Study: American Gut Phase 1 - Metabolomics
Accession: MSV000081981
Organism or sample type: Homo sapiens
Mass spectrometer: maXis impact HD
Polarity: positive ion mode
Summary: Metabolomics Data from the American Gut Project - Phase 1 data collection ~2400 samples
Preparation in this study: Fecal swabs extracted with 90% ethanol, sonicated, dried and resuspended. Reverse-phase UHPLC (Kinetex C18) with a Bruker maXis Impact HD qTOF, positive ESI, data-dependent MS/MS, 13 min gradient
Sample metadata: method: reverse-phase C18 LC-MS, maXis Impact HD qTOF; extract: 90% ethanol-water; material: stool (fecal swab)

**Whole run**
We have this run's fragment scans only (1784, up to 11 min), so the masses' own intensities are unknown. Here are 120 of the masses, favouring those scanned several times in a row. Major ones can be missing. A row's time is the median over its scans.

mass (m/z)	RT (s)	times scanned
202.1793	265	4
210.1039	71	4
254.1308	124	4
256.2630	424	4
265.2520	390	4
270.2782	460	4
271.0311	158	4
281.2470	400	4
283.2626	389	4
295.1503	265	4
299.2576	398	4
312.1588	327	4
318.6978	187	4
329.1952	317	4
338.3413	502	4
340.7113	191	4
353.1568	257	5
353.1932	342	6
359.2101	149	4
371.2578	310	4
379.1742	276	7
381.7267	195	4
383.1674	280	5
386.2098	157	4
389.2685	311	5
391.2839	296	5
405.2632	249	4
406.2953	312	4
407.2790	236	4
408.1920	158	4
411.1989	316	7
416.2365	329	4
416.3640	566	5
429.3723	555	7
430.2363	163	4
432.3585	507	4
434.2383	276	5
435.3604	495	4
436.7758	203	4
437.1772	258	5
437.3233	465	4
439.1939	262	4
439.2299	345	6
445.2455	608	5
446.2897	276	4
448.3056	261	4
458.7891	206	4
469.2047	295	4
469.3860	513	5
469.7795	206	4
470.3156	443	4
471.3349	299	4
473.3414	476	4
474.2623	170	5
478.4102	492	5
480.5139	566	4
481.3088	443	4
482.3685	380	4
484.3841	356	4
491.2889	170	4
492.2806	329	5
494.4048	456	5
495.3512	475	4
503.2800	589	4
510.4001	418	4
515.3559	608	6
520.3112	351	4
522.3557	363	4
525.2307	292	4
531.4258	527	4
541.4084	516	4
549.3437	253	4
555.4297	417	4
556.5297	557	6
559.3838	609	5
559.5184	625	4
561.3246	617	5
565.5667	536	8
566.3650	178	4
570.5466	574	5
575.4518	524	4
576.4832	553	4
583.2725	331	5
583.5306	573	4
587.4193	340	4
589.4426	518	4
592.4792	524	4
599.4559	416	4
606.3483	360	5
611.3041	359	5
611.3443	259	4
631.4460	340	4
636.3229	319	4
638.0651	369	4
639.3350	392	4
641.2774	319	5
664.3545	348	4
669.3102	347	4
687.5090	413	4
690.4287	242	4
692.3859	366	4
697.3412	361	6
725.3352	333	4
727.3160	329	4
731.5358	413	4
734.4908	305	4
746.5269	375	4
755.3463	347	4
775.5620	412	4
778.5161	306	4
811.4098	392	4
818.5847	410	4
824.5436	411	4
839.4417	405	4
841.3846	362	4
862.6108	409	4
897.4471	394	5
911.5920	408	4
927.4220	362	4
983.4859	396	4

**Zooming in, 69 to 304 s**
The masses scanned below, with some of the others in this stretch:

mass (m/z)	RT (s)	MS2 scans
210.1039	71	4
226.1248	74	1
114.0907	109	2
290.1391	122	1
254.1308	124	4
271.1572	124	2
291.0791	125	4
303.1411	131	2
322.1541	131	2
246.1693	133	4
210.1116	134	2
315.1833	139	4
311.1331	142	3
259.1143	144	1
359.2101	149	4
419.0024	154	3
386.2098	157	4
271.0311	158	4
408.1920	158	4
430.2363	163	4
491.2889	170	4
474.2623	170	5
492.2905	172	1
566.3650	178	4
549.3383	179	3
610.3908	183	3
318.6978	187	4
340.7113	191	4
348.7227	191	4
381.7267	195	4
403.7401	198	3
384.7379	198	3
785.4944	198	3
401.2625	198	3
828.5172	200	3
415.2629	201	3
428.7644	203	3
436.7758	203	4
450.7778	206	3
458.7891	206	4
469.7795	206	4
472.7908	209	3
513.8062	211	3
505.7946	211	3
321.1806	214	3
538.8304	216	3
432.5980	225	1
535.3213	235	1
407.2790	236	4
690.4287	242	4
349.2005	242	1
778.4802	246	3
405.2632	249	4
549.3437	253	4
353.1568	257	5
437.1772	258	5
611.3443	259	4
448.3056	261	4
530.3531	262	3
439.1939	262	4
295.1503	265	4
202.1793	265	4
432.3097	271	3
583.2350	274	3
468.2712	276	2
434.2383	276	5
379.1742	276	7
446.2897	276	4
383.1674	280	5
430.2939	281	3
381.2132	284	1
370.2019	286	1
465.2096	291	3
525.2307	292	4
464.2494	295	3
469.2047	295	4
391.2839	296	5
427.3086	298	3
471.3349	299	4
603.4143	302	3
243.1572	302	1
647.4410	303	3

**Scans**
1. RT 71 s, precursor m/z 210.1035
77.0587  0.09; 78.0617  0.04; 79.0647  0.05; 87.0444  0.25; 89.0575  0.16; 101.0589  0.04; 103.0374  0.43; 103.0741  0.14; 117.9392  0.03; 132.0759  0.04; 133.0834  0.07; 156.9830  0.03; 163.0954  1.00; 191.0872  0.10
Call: Formula: undetermined. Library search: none.

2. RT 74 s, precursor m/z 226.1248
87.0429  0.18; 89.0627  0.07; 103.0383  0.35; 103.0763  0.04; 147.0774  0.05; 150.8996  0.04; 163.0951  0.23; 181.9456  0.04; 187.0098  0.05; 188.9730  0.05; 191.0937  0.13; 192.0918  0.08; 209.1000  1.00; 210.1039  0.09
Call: Formula: undetermined. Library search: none.

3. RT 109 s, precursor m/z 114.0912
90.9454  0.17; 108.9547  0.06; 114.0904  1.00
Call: Tentative composition C6H12NO+. A better scan would help confirm this.

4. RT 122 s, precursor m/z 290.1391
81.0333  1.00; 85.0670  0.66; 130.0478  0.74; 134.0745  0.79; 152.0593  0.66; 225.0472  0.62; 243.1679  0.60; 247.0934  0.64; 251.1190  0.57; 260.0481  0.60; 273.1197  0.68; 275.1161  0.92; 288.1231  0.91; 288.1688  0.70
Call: Tentative composition C16H20NO4+.

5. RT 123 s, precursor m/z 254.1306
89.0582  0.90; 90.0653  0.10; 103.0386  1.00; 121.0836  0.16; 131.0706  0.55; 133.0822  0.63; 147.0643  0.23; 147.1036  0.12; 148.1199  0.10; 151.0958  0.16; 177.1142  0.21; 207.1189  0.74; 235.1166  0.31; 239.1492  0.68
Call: Formula: undetermined. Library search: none.

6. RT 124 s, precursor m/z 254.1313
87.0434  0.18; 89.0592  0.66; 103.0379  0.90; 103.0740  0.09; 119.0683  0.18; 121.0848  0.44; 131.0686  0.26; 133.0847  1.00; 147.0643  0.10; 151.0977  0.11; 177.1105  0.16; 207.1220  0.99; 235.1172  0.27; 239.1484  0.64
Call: Formula: undetermined. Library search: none.

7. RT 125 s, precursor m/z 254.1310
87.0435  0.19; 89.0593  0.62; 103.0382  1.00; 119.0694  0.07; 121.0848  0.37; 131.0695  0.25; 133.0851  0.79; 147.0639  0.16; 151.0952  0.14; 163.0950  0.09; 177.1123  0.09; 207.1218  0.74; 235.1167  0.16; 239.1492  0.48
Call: Formula: undetermined. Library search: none.

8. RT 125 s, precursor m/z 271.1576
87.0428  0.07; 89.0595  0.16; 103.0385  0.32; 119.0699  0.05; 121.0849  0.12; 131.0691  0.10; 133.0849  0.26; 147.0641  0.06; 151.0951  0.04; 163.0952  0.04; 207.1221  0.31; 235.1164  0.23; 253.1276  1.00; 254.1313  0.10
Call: By mass alone: 121.0849 C5H13O3+. Formula: undetermined. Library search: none.

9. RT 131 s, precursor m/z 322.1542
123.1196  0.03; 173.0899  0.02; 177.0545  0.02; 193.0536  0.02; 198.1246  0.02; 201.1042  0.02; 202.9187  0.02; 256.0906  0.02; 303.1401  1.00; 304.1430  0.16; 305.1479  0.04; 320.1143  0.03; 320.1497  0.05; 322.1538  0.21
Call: Tentative composition C19H20N3O2+. A better scan would help confirm this.

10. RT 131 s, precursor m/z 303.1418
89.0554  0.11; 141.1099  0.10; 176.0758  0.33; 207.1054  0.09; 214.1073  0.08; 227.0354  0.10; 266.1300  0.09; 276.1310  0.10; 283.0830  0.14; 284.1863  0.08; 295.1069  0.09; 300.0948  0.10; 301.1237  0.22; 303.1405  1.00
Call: Neutral losses: HCN to 276.1310. Formula: undetermined. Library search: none.

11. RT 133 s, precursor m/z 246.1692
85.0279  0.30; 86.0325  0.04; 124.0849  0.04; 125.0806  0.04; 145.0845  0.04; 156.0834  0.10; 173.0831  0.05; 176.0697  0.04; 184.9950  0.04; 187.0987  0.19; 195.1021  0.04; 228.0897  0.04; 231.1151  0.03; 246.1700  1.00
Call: Ion formula C12H24NO4+; adduct and structure open.

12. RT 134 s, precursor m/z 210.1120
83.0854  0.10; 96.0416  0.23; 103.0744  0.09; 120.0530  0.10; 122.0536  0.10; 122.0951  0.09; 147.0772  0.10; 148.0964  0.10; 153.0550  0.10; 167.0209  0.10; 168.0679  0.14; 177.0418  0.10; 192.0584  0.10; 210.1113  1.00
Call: Ion formula C11H16NO3+; adduct and structure open. A better scan would help confirm this.

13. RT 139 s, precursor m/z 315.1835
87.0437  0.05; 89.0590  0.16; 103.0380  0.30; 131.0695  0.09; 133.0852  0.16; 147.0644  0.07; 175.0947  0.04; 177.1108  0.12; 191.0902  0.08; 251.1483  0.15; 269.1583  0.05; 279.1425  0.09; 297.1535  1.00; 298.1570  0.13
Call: Probably not a sample metabolite as such: magnesium adduct ion, MgC15H31O3S+. Confidence 0.50.

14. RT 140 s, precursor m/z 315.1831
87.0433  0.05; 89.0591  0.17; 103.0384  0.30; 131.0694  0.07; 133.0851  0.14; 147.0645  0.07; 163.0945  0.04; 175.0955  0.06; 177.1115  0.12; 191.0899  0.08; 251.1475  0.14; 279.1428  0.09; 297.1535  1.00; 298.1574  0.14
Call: Probably not a sample metabolite as such: magnesium adduct ion, MgC15H31O3S+. Confidence 0.50.

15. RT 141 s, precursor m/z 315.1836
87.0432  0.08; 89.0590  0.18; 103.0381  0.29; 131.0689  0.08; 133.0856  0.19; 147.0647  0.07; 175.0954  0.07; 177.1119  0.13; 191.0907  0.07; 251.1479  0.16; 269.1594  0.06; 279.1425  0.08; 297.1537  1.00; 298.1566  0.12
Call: Probably not a sample metabolite as such: magnesium adduct ion, MgC15H31O3S+. Confidence 0.50.

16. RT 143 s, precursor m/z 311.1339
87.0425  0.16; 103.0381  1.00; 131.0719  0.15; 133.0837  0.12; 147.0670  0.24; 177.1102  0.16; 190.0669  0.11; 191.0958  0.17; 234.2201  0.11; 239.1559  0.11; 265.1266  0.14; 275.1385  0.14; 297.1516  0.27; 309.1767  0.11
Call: Tentative composition C12H23O9+.

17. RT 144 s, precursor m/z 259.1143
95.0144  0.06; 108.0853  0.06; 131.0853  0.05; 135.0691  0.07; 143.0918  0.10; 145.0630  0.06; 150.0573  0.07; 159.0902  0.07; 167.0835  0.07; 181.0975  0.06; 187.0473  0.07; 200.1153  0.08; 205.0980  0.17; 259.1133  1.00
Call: Tentative composition C10H20NaO6+. Another ion of the same compound would help confirm this.

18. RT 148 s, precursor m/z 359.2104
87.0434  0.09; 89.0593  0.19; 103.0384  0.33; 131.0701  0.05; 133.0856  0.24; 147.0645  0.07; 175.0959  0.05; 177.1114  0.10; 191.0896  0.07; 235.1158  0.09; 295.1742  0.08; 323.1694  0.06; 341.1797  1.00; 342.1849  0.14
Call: Probably not a sample metabolite as such: magnesium adduct ion, MgC17H35O4S+. Confidence 0.81.

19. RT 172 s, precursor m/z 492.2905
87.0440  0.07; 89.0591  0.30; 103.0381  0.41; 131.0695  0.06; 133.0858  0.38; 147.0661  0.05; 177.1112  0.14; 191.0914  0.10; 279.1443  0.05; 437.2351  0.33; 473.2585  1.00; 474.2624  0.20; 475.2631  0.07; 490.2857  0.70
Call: By mass alone: 103.0381 C4H7O3+, 89.0591 C4H9O2+, 87.0440 C4H7O2+. Formula: undetermined. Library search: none.

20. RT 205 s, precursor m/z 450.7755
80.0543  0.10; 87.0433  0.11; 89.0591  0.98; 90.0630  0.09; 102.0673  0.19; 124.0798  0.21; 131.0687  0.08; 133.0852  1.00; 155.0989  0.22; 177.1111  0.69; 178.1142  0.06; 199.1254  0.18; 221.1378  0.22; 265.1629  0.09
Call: By mass alone: 89.0591 C4H9O2+, 87.0433 C4H7O2+. Formula: undetermined. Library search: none.

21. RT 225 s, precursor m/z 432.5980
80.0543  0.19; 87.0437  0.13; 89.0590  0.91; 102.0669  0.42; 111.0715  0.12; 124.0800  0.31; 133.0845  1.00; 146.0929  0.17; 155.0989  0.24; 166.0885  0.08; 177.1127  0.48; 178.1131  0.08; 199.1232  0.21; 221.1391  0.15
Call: By mass alone: 89.0590 C4H9O2+, 87.0437 C4H7O2+. Formula: undetermined. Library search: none.

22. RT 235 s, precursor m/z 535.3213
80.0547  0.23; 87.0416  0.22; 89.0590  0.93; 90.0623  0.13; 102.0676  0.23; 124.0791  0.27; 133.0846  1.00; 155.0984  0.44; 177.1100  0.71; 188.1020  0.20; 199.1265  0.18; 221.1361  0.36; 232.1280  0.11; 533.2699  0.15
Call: By mass alone: 89.0590 C4H9O2+. Formula: undetermined. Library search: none.

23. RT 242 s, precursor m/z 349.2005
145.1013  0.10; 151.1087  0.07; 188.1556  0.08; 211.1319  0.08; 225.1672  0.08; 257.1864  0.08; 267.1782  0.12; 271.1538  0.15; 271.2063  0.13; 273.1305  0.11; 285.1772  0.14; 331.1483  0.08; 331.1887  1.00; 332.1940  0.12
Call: Likely formula C20H28O5 ([M+H]+, ion C20H29O5+). Confidence 0.81.
Peak formulas, by exact mass:
  145.1013 C11H13+
  211.1319 C12H19O3+ (loss of C8H10O2)
  271.1538 C14H23O5+ (loss of C6H6)
  271.2063 C19H27O+ (loss of CH2O4)
  331.1887 C20H27O4+ (loss of H2O)

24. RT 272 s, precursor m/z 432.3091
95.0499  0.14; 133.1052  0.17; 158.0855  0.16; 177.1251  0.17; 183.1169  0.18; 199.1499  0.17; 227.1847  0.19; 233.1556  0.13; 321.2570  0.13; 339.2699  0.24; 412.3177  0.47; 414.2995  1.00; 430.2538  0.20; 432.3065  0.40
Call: Tentative composition C26H42NO4+.

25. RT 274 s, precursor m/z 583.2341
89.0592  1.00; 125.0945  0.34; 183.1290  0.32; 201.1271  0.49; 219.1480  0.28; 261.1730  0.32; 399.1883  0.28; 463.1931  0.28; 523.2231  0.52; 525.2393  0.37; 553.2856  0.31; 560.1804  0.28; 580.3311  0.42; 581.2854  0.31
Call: Tentative composition C26H40NaO13+. A better scan would help confirm this.

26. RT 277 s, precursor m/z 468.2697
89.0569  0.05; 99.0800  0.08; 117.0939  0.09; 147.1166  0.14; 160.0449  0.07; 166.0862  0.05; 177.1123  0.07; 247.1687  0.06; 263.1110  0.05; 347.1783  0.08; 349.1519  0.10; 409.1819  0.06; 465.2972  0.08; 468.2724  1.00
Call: Tentative composition C26H39NNaO5+. Another ion of the same compound would help confirm this.

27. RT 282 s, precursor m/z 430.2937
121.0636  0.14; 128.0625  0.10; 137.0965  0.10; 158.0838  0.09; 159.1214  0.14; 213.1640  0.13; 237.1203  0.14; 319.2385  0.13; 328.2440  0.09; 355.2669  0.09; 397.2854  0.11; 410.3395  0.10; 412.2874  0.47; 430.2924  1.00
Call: Ion formula C26H40NO4+; adduct and structure open. A better scan would help confirm this.

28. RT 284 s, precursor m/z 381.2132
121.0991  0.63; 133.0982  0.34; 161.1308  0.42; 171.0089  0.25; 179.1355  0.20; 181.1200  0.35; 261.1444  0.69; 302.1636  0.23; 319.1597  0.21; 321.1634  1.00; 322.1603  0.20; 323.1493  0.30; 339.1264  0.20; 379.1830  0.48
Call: Formula: undetermined. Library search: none.

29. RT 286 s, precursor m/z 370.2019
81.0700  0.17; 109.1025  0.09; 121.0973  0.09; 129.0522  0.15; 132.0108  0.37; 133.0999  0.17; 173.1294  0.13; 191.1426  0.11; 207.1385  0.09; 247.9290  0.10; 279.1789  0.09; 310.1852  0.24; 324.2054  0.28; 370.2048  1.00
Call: By mass alone: 81.0700 C6H9+. Formula: undetermined. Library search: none.

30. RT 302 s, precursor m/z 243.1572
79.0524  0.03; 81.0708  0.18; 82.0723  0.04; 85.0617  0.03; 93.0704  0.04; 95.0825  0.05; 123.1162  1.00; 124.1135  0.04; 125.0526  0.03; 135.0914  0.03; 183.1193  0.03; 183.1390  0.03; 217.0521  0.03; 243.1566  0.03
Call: Tentative composition C11H24NaO4+. May be an in-source fragment. Confidence 0.76.
Peak formulas, by exact mass:
  93.0704 C7H9+
  123.1162 C9H15+
  243.1566 C11H24NaO4+ (precursor)

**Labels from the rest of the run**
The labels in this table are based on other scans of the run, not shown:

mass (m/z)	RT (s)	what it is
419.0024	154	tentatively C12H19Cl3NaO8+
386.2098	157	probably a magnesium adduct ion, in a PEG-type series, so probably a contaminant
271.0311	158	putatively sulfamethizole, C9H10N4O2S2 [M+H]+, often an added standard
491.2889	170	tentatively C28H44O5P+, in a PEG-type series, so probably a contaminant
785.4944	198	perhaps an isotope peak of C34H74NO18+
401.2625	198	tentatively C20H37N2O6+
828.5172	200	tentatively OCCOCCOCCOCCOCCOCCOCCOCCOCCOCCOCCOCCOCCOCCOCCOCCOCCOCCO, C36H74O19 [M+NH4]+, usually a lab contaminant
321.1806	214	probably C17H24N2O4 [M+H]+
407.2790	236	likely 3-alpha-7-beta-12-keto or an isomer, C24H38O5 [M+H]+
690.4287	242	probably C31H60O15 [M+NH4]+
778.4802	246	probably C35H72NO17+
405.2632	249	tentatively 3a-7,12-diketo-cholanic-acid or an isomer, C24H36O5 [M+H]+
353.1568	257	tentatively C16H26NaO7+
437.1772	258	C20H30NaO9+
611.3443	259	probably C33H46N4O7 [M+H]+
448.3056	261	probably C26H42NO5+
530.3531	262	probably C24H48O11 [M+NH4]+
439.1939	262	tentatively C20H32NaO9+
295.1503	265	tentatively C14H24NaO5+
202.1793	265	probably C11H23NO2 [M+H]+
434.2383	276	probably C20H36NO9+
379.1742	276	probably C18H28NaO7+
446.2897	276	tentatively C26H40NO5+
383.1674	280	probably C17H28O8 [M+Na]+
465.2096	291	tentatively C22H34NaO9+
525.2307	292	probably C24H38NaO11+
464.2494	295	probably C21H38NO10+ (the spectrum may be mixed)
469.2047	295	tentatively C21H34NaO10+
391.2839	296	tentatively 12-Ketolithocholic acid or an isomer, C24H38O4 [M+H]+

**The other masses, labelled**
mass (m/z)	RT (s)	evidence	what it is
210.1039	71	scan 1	unassigned
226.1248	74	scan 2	unassigned
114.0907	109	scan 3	tentatively C6H12NO+
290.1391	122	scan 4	tentatively C16H20NO4+
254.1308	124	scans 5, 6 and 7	unassigned
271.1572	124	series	likely a PEG-type polymer or detergent, in a series 44.026 Da apart in neutral mass
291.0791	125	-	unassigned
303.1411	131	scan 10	unassigned
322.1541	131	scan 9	tentatively C19H20N3O2+
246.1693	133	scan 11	probably C12H24NO4+
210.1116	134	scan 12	probably C11H16NO3+
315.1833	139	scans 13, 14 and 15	probably a magnesium adduct ion, in a PEG-type series, so probably a contaminant
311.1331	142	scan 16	tentatively C12H23O9+
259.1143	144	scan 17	tentatively C10H20NaO6+
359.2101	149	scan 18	probably a magnesium adduct ion, in a PEG-type series, so probably a contaminant
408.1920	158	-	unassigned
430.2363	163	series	likely a PEG-type polymer or detergent, in a series 44.026 Da apart in neutral mass
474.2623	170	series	likely a PEG-type polymer or detergent, in a series 44.026 Da apart in neutral mass
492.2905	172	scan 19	unassigned
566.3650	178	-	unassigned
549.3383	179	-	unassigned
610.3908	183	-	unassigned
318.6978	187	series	likely a PEG-type polymer or detergent, in a series 44.026 Da apart in neutral mass
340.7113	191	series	likely a PEG-type polymer or detergent, in a series 44.026 Da apart in neutral mass
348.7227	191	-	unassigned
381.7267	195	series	likely a PEG-type polymer or detergent, in a series 44.026 Da apart in neutral mass
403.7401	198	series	likely a PEG-type polymer or detergent, in a series 44.026 Da apart in neutral mass
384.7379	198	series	likely a PEG-type polymer or detergent, in a series 44.026 Da apart in neutral mass
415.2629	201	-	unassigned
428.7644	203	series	likely a PEG-type polymer or detergent, in a series 44.026 Da apart in neutral mass
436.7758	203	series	likely a PEG-type polymer or detergent, in a series 44.026 Da apart in neutral mass
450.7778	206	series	likely a PEG-type polymer or detergent, in a series 44.026 Da apart in neutral mass
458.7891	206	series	likely a PEG-type polymer or detergent, in a series 44.026 Da apart in neutral mass
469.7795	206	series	likely a PEG-type polymer or detergent, in a series 44.026 Da apart in neutral mass
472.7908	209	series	likely a PEG-type polymer or detergent, in a series 44.026 Da apart in neutral mass
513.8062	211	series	likely a PEG-type polymer or detergent, in a series 44.026 Da apart in neutral mass
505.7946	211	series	likely a PEG-type polymer or detergent, in a series 44.026 Da apart in neutral mass
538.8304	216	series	likely a PEG-type polymer or detergent, in a series 44.026 Da apart in neutral mass
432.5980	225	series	likely a PEG-type polymer or detergent, in a series 44.026 Da apart in neutral mass
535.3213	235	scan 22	unassigned
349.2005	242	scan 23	probably C20H28O5 [M+H]+
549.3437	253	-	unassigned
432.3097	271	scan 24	tentatively C26H42NO4+
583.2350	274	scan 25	tentatively C26H40NaO13+
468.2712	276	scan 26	tentatively C26H39NNaO5+
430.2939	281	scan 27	probably C26H40NO4+
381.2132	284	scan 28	unassigned
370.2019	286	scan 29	unassigned
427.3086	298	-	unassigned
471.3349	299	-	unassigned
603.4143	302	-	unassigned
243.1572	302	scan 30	tentatively C11H24NaO4+
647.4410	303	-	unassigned